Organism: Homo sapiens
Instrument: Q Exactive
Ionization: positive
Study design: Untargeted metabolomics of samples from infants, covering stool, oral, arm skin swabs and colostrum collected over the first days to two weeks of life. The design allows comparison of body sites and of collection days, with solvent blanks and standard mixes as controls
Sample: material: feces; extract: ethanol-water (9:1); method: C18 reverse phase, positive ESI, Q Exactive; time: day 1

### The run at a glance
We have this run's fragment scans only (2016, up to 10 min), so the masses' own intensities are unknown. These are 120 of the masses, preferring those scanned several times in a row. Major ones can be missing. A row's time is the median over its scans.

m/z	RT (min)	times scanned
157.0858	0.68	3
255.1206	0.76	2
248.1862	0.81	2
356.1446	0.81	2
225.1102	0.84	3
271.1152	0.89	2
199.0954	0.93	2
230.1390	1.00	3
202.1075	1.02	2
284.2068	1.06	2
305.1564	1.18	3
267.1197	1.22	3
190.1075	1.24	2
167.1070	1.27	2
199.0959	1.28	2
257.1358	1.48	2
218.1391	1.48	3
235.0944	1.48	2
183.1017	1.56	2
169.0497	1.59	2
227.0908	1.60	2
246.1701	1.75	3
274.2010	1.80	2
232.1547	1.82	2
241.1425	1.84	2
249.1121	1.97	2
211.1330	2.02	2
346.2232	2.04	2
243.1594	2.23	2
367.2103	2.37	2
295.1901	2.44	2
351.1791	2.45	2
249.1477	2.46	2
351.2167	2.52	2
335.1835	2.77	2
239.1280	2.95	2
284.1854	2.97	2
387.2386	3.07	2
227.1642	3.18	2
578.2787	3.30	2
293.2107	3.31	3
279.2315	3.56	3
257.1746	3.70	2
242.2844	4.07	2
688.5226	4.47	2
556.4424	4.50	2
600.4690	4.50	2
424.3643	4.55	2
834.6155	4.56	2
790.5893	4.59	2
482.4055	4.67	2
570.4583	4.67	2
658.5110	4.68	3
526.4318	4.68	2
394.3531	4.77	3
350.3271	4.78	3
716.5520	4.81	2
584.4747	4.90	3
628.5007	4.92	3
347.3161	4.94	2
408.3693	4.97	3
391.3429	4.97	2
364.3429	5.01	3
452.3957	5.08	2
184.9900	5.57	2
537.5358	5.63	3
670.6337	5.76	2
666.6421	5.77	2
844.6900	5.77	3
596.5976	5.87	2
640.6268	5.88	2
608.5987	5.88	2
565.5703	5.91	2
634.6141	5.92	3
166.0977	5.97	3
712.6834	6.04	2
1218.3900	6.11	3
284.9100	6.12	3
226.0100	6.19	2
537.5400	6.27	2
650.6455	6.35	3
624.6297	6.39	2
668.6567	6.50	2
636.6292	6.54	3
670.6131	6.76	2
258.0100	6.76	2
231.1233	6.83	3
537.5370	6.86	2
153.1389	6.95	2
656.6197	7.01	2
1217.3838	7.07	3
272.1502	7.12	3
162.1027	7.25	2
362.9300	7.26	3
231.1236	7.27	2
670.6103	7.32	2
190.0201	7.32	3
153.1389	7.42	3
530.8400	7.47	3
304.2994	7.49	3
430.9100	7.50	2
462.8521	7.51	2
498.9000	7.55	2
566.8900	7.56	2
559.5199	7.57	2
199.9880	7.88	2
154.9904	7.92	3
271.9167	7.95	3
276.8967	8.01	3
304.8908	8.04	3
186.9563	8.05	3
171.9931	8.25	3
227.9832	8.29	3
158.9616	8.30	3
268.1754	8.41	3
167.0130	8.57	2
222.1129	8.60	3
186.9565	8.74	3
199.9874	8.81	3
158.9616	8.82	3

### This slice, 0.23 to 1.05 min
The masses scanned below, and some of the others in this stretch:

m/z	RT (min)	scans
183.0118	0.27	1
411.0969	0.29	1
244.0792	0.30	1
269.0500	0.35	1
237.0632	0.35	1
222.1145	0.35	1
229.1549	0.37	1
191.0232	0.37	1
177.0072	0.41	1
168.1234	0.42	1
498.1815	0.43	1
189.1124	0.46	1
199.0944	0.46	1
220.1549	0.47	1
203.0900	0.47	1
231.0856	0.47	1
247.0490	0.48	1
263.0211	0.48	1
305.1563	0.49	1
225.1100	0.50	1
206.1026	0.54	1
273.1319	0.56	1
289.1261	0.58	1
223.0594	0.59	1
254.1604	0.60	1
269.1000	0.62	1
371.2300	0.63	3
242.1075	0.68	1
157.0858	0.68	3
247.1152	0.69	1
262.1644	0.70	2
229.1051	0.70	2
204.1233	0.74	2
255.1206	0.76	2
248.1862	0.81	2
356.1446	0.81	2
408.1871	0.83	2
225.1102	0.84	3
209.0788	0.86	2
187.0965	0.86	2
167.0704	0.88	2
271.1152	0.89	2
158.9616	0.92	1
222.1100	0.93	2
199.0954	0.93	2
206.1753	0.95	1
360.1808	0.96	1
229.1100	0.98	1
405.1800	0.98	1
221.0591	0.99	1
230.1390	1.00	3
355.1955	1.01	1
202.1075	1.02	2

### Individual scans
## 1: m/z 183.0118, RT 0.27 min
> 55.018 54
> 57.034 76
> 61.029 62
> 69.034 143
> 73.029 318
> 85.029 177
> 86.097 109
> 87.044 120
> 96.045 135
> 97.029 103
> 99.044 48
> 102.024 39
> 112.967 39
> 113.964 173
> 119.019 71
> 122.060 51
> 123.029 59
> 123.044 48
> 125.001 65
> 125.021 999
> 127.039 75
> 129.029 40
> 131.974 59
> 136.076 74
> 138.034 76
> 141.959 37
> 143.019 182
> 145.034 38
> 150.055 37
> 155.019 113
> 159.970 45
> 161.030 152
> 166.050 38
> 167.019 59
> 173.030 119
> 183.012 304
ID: Low-mass fragments fit 85.029 C4H5O2+, 57.034 C3H5O+, 55.018 C3H3O+. No formula scored well. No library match.

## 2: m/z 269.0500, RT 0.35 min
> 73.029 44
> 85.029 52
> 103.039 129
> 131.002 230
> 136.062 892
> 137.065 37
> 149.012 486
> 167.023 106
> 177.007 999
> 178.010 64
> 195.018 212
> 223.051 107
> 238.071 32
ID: Low-mass fragments fit 103.039 C4H7O3+, 85.029 C4H5O2+. No formula scored well. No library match.

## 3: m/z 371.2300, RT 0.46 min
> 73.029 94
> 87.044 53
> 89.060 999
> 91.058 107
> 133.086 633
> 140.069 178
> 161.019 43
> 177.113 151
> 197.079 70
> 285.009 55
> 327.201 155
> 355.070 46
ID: Tentatively Octaethylene glycol, OCCOCCOCCOCCOCCOCCOCCOCCO (C16H34O9, [M+H]+).
Annotated peaks: 327.201 = C14H31O8+ loss of C2H4O; 177.113 = C8H17O4+ loss of C8H18O5; 133.086 = C6H13O3+; 89.060 = C4H9O2+; 87.044 = C4H7O2+; 73.029 = C3H5O2+
Candidates for C16H34O9 [M+H]+, with the chance of each: Octaethylene glycol, OCCOCCOCCOCCOCCOCCOCCOCCO, p=0.51; something else, p=0.49

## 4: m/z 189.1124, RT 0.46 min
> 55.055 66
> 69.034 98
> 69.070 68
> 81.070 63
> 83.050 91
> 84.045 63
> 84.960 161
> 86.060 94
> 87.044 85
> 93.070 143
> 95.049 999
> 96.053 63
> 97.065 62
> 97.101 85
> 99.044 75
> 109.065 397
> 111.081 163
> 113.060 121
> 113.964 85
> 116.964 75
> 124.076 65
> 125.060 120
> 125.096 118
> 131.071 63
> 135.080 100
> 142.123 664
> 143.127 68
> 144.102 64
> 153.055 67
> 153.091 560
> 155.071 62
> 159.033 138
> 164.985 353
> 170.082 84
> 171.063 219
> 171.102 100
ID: Ion C9H17O4+, likely [M+H]+ of C9H16O4; structure open.
Annotated peaks: 171.102 = C9H15O3+ loss of H2O; 155.071 = C8H11O3+; 153.091 = C9H13O2+ loss of 2 H2O; 135.080 = C9H11O+ loss of 3 H2O; 131.071 = C6H11O3+ loss of C3H6O; 125.096 = C8H13O+ loss of CH2O2 + H2O; 125.060 = C7H9O2+; 113.060 = C6H9O2+ loss of C3H8O2; 111.081 = C7H11O+ loss of C2H6O3; 109.065 = C7H9O+; 99.044 = C5H7O2+ loss of C4H10O2; 97.101 = C7H13+ loss of C2H4O4; 97.065 = C6H9O+ loss of C3H8O3; 95.049 = C6H7O+; 93.070 = C7H9+; 87.044 = C4H7O2+ loss of C5H10O2; 83.050 = C5H7O+ loss of C4H10O3; 81.070 = C6H9+ loss of C3H8O4; 69.070 = C5H9+ loss of C4H8O4; 69.034 = C4H5O+ loss of C5H12O3; 55.055 = C4H7+ loss of C5H10O4

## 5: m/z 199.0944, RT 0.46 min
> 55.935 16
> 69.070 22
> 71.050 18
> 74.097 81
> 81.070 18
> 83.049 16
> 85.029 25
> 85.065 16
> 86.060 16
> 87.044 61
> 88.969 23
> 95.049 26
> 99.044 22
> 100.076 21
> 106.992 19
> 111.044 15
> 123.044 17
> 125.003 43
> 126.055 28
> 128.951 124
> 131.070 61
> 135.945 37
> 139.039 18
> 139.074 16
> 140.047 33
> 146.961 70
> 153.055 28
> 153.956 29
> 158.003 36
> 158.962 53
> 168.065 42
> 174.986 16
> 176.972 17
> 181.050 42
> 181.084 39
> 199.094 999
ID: Precursor loses H2O to 181.084, C2H4O2 to 139.074. Low-mass fragments fit 87.044 C4H7O2+, 69.070 C5H9+. No formula scored well. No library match.

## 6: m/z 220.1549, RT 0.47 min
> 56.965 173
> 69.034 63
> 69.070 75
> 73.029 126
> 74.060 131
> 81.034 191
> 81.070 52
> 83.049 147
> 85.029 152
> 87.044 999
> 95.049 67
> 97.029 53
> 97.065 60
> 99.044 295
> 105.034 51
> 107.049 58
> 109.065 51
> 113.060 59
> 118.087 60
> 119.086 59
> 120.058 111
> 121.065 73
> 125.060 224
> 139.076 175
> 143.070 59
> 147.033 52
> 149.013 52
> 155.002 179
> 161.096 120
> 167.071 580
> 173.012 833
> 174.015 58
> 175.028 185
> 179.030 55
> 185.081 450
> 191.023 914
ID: Ion formula C10H22NO4+; adduct and structure open. This scan alone may not settle the call. Some main peaks are unassigned, so the spectrum may be mixed.

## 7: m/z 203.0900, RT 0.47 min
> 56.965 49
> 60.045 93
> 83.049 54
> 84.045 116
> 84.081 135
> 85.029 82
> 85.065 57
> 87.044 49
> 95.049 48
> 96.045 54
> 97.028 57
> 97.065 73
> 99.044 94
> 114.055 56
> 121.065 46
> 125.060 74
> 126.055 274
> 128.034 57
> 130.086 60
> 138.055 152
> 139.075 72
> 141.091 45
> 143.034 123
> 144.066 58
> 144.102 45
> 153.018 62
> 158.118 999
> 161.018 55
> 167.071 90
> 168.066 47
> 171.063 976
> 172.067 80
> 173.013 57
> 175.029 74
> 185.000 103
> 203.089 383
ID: Precursor loses CH4O to 171.063. Low-mass fragments fit 144.066 C6H10NO3+, 128.034 C5H6NO3+, 85.029 C4H5O2+, 84.081 C5H10N+, 84.045 C4H6NO+, 60.045 C2H6NO+. No formula scored well. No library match.

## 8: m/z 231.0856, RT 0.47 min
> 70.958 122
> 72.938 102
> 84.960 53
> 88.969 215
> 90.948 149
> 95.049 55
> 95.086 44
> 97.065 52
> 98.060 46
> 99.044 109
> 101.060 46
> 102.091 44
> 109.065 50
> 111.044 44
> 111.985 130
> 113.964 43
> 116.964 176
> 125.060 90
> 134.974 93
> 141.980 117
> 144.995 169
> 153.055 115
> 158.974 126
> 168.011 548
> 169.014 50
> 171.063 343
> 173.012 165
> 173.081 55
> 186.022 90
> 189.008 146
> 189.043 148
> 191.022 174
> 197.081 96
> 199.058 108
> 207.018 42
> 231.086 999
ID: Ion formula C8H16NaO6+; adduct and structure open. This scan alone may not settle the call. Some main peaks are unassigned, so the spectrum may be mixed.

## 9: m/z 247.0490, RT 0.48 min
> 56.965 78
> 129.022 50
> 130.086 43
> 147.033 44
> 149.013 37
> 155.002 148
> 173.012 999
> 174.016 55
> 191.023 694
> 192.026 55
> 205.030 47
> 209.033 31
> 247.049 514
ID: Reads as metal adduct ion.

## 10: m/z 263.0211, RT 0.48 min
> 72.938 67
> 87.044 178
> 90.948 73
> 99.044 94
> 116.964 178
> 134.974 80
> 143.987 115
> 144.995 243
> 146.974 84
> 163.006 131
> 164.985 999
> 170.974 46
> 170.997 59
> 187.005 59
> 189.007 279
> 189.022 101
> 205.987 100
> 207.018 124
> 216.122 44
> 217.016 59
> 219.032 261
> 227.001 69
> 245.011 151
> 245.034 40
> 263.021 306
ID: Precursor loses H2O to 245.011, CO2 to 219.032, C2H2O3 to 189.022, C6H10O4 to 116.964. Candidate ion formulas, none certain: C9H11O7S+, score 0.54. Under C9H11O7S+: fragment formulas: 245.011 C9H9O6S+, 227.001 C9H7O5S+, 219.032 C8H11O5S+, 217.016 C8H9O5S+, 189.022 C7H9O4S+, 187.005 C7H7O4S+, 170.997 C3H7O6S+, 164.985 C4H5O5S+, 163.006 C5H7O4S+, 146.974 C4H3O4S+, 144.995 C5H5O3S+, 134.974 C3H3O4S+, 116.964 C3HO3S+, 99.044 C5H7O2+, 87.044 C4H7O2+. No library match.

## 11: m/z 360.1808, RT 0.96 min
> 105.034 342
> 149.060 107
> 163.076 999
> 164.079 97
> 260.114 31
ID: Tentatively Di(propylene glycol) dibenzoate, CC(COCC(C)OC(=O)c1ccccc1)OC(=O)c1ccccc1 (C20H22O5, [M+NH4]+).
Annotated peaks: 163.076 = C10H11O2+ loss of C10H15NO3; 149.060 = C9H9O2+; 105.034 = C7H5O+
Candidates for C20H22O5 [M+NH4]+, with the chance of each: Di(propylene glycol) dibenzoate, CC(COCC(C)OC(=O)c1ccccc1)OC(=O)c1ccccc1, p=0.62; 2-(2-benzoyloxypropoxy)propyl benzoate, CC(COC(=O)c1ccccc1)OCC(C)OC(=O)c1ccccc1, p=0.14; 2-(1-benzoyloxypropan-2-yloxy)propyl benzoate, CC(COC(=O)c1ccccc1)OC(C)COC(=O)c1ccccc1, p=0.06; 3-(3-benzoyloxypropoxy)propyl benzoate, O=C(OCCCOCCCOC(=O)c1ccccc1)c1ccccc1, p=0.04; something else, p=0.14

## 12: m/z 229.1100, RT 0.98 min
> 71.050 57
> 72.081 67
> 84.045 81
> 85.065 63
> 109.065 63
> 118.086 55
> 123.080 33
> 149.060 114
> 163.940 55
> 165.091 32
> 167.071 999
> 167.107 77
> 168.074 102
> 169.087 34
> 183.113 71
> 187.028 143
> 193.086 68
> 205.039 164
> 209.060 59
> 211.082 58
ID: Low-mass fragments fit 84.045 C4H6NO+, 72.081 C4H10N+. No formula scored well. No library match.

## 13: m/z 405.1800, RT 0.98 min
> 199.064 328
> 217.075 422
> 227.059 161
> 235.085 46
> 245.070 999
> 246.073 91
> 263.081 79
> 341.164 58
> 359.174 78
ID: Candidate ion formulas, none certain: C16H29N4O6S+, score 0.13. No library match.

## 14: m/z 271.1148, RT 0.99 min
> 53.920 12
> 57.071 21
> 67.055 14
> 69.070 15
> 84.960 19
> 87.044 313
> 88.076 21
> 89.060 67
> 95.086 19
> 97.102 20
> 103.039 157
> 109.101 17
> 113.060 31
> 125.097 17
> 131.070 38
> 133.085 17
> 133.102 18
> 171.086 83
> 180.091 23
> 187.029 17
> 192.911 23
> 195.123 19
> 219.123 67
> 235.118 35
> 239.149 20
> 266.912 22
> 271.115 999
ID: Ion formula probably C11H20NaO6+.
Annotated peaks: 271.115 = C11H20NaO6+ precursor; 235.118 = C10H19O6+ loss of CHNa; 219.123 = C10H19O5+ loss of CHNaO; 195.123 = C8H19O5+ loss of C3HNaO; 133.102 = C10H13+; 131.070 = C6H11O3+ loss of C5H9NaO3; 125.097 = C8H13O+ loss of C3H7NaO5; 113.060 = C6H9O2+ loss of C5H11NaO4; 109.101 = C8H13+ loss of C3H7NaO6; 103.039 = C4H7O3+ loss of C7H13NaO3; 97.102 = C7H13+ loss of C4H7NaO6; 95.086 = C7H11+ loss of C4H9NaO6; 89.060 = C4H9O2+ loss of C7H11NaO4; 87.044 = C4H7O2+ loss of C7H13NaO4; 69.070 = C5H9+; 67.055 = C5H7+; 57.071 = C4H9+

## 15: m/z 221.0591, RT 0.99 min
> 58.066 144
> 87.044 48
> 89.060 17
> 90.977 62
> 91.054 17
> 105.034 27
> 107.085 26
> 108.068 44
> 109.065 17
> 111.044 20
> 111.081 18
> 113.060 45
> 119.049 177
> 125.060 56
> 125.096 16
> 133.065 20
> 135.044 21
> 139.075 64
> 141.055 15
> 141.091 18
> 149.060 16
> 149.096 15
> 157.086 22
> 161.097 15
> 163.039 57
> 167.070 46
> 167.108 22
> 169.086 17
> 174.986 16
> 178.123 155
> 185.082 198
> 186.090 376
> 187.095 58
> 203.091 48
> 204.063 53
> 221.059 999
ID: Ion formula C10H10ClN4+; adduct and structure open. This scan alone may not settle the call.

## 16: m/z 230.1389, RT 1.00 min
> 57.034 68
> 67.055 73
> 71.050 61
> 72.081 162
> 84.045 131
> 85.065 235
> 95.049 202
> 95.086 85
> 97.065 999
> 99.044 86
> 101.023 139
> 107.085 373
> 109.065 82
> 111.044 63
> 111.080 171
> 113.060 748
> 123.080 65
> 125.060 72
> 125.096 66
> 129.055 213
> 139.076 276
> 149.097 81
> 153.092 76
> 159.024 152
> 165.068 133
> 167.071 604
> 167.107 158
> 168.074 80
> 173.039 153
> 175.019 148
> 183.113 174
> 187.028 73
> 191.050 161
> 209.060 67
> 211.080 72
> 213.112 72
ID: Ion C11H20NO4+, likely [M+NH4]+ of C11H16O4; structure open.
Annotated peaks: 213.112 = C11H17O4+ loss of NH3; 167.107 = C10H15O2+ loss of CH5NO2; 167.071 = C9H11O3+; 153.092 = C9H13O2+ loss of C2H7NO2; 149.097 = C10H13O+; 139.076 = C8H11O2+ loss of C3H9NO2; 129.055 = C6H9O3+ loss of C5H11NO; 125.096 = C8H13O+ loss of C3H7NO3; 125.060 = C7H9O2+ loss of C4H11NO2; 123.080 = C8H11O+ loss of C3H9NO3; 113.060 = C6H9O2+ loss of C5H11NO2; 111.080 = C7H11O+ loss of C4H9NO3; 111.044 = C6H7O2+ loss of C5H13NO2; 109.065 = C7H9O+ loss of C4H11NO3; 107.085 = C8H11+ loss of C3H9NO4; 101.023 = C4H5O3+ loss of C7H15NO; 99.044 = C5H7O2+ loss of C6H13NO2; 97.065 = C6H9O+ loss of C5H11NO3; 95.086 = C7H11+ loss of C4H9NO4; 95.049 = C6H7O+ loss of C5H13NO3; 85.065 = C5H9O+ loss of C6H11NO3; 71.050 = C4H7O+ loss of C7H13NO3; 67.055 = C5H7+ loss of C6H13NO4; 57.034 = C3H5O+ loss of C8H15NO3

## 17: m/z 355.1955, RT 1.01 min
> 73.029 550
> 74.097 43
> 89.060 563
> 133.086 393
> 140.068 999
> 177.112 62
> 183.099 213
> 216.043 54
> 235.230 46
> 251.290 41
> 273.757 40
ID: Ion formula probably C15H31O9+. This ion alone may not settle the call.
Annotated peaks: 177.112 = C8H17O4+ loss of C7H14O5; 133.086 = C6H13O3+; 89.060 = C4H9O2+; 73.029 = C3H5O2+

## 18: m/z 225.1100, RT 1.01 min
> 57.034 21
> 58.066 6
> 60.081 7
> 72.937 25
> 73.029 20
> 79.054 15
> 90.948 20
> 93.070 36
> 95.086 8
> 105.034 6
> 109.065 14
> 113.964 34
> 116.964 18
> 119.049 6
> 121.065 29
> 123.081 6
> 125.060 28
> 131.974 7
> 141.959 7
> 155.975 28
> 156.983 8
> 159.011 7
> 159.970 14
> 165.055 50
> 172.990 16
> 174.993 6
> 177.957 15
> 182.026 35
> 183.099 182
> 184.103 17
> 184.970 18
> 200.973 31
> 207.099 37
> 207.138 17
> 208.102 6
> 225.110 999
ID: Ion C10H18NaO4+, likely [M+Na]+ of C10H18O4; structure open. This scan alone may not settle the call.
Annotated peaks: 225.110 = C10H18NaO4+ precursor; 207.099 = C10H16NaO3+ loss of H2O; 183.099 = C8H16NaO3+ loss of C2H2O; 125.060 = C7H9O2+; 121.065 = C8H9O+; 109.065 = C7H9O+; 95.086 = C7H11+ loss of C3H7NaO4; 93.070 = C7H9+; 79.054 = C6H7+; 73.029 = C3H5O2+ loss of C7H13NaO2; 57.034 = C3H5O+ loss of C7H13NaO3

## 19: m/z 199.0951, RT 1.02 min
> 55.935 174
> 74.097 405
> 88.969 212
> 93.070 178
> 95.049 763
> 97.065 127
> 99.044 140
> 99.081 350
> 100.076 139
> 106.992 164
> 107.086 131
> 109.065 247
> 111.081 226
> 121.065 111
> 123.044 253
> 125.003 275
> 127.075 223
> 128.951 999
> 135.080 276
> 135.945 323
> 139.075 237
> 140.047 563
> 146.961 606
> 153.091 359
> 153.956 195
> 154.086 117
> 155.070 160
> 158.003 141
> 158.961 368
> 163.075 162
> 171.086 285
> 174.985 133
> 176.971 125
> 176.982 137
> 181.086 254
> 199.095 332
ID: Ion C10H15O4+, likely [M+H]+ of C10H14O4; structure open.
Annotated peaks: 199.095 = C10H15O4+ precursor; 181.086 = C10H13O3+ loss of H2O; 163.075 = C10H11O2+ loss of 2 H2O; 155.070 = C8H11O3+ loss of C2H4O; 153.091 = C9H13O2+ loss of CH2O2; 140.047 = C7H8O3+•; 139.075 = C8H11O2+ loss of C2H4O2; 135.080 = C9H11O+ loss of CH2O2 + H2O; 127.075 = C7H11O2+ loss of C3H4O2; 123.044 = C7H7O2+ loss of C3H8O2; 121.065 = C8H9O+ loss of C2H6O3; 111.081 = C7H11O+ loss of C3H4O3; 109.065 = C7H9O+ loss of C3H6O3; 107.086 = C8H11+ loss of C2H4O4; 99.081 = C6H11O+ loss of C4H4O3; 99.044 = C5H7O2+ loss of C5H8O2; 97.065 = C6H9O+ loss of C4H6O3; 95.049 = C6H7O+ loss of C4H8O3; 93.070 = C7H9+ loss of C3H6O4

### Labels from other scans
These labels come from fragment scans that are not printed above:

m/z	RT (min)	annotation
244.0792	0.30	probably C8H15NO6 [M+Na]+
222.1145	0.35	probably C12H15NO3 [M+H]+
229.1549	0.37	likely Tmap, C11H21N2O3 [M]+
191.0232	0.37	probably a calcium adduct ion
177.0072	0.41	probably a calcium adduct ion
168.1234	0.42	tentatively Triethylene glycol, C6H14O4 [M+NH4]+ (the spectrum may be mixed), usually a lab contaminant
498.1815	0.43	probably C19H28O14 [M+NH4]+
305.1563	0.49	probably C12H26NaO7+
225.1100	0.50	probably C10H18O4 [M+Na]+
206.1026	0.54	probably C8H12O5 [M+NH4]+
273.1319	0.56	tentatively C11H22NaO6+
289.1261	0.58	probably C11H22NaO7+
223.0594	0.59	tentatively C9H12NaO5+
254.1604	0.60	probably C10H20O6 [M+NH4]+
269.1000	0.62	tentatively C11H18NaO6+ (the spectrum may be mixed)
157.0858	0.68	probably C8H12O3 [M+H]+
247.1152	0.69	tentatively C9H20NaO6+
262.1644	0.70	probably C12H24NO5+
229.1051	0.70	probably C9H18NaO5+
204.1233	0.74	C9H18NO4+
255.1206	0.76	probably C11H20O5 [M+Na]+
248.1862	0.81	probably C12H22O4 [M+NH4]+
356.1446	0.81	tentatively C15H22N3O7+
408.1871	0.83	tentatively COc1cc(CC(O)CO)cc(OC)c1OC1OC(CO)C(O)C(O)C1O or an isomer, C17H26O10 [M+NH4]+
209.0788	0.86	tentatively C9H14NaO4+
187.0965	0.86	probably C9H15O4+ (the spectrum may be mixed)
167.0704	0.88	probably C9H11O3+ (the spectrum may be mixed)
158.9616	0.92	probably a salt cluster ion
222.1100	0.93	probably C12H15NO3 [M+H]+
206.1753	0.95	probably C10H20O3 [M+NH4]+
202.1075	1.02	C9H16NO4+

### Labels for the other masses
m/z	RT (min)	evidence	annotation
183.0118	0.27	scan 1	unknown
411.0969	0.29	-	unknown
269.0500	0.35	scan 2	unknown
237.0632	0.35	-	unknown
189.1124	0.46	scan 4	probably C9H16O4 [M+H]+
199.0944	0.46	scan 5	unknown
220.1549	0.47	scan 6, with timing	probably [M+NH4]+ of the molecule that gives 225.1100 (C10H18O4)
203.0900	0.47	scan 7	unknown
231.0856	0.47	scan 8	probably C8H16NaO6+ (the spectrum may be mixed)
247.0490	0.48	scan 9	probably a metal adduct ion
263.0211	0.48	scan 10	unknown
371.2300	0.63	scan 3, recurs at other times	tentatively Octaethylene glycol, C16H34O9 [M+H]+, usually a lab contaminant (perhaps background, or a peak's tail)
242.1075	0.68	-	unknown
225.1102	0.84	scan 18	probably C10H18O4 [M+Na]+
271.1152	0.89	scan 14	tentatively C11H20NaO6+
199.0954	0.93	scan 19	probably C10H14O4 [M+H]+
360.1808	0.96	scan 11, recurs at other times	tentatively Di(propylene glycol) dibenzoate, C20H22O5 [M+NH4]+, usually a lab contaminant (perhaps background, or a peak's tail)
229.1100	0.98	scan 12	unknown
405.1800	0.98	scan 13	unknown
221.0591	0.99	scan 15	probably C10H10ClN4+
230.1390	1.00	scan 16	probably C11H16O4 [M+NH4]+
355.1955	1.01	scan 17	tentatively C15H31O9+

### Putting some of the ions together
- At 0.50 min, 2 masses probably come from one molecule, C10H18O4: 225.1100 [M+Na]+ and 220.1549 [M+NH4]+.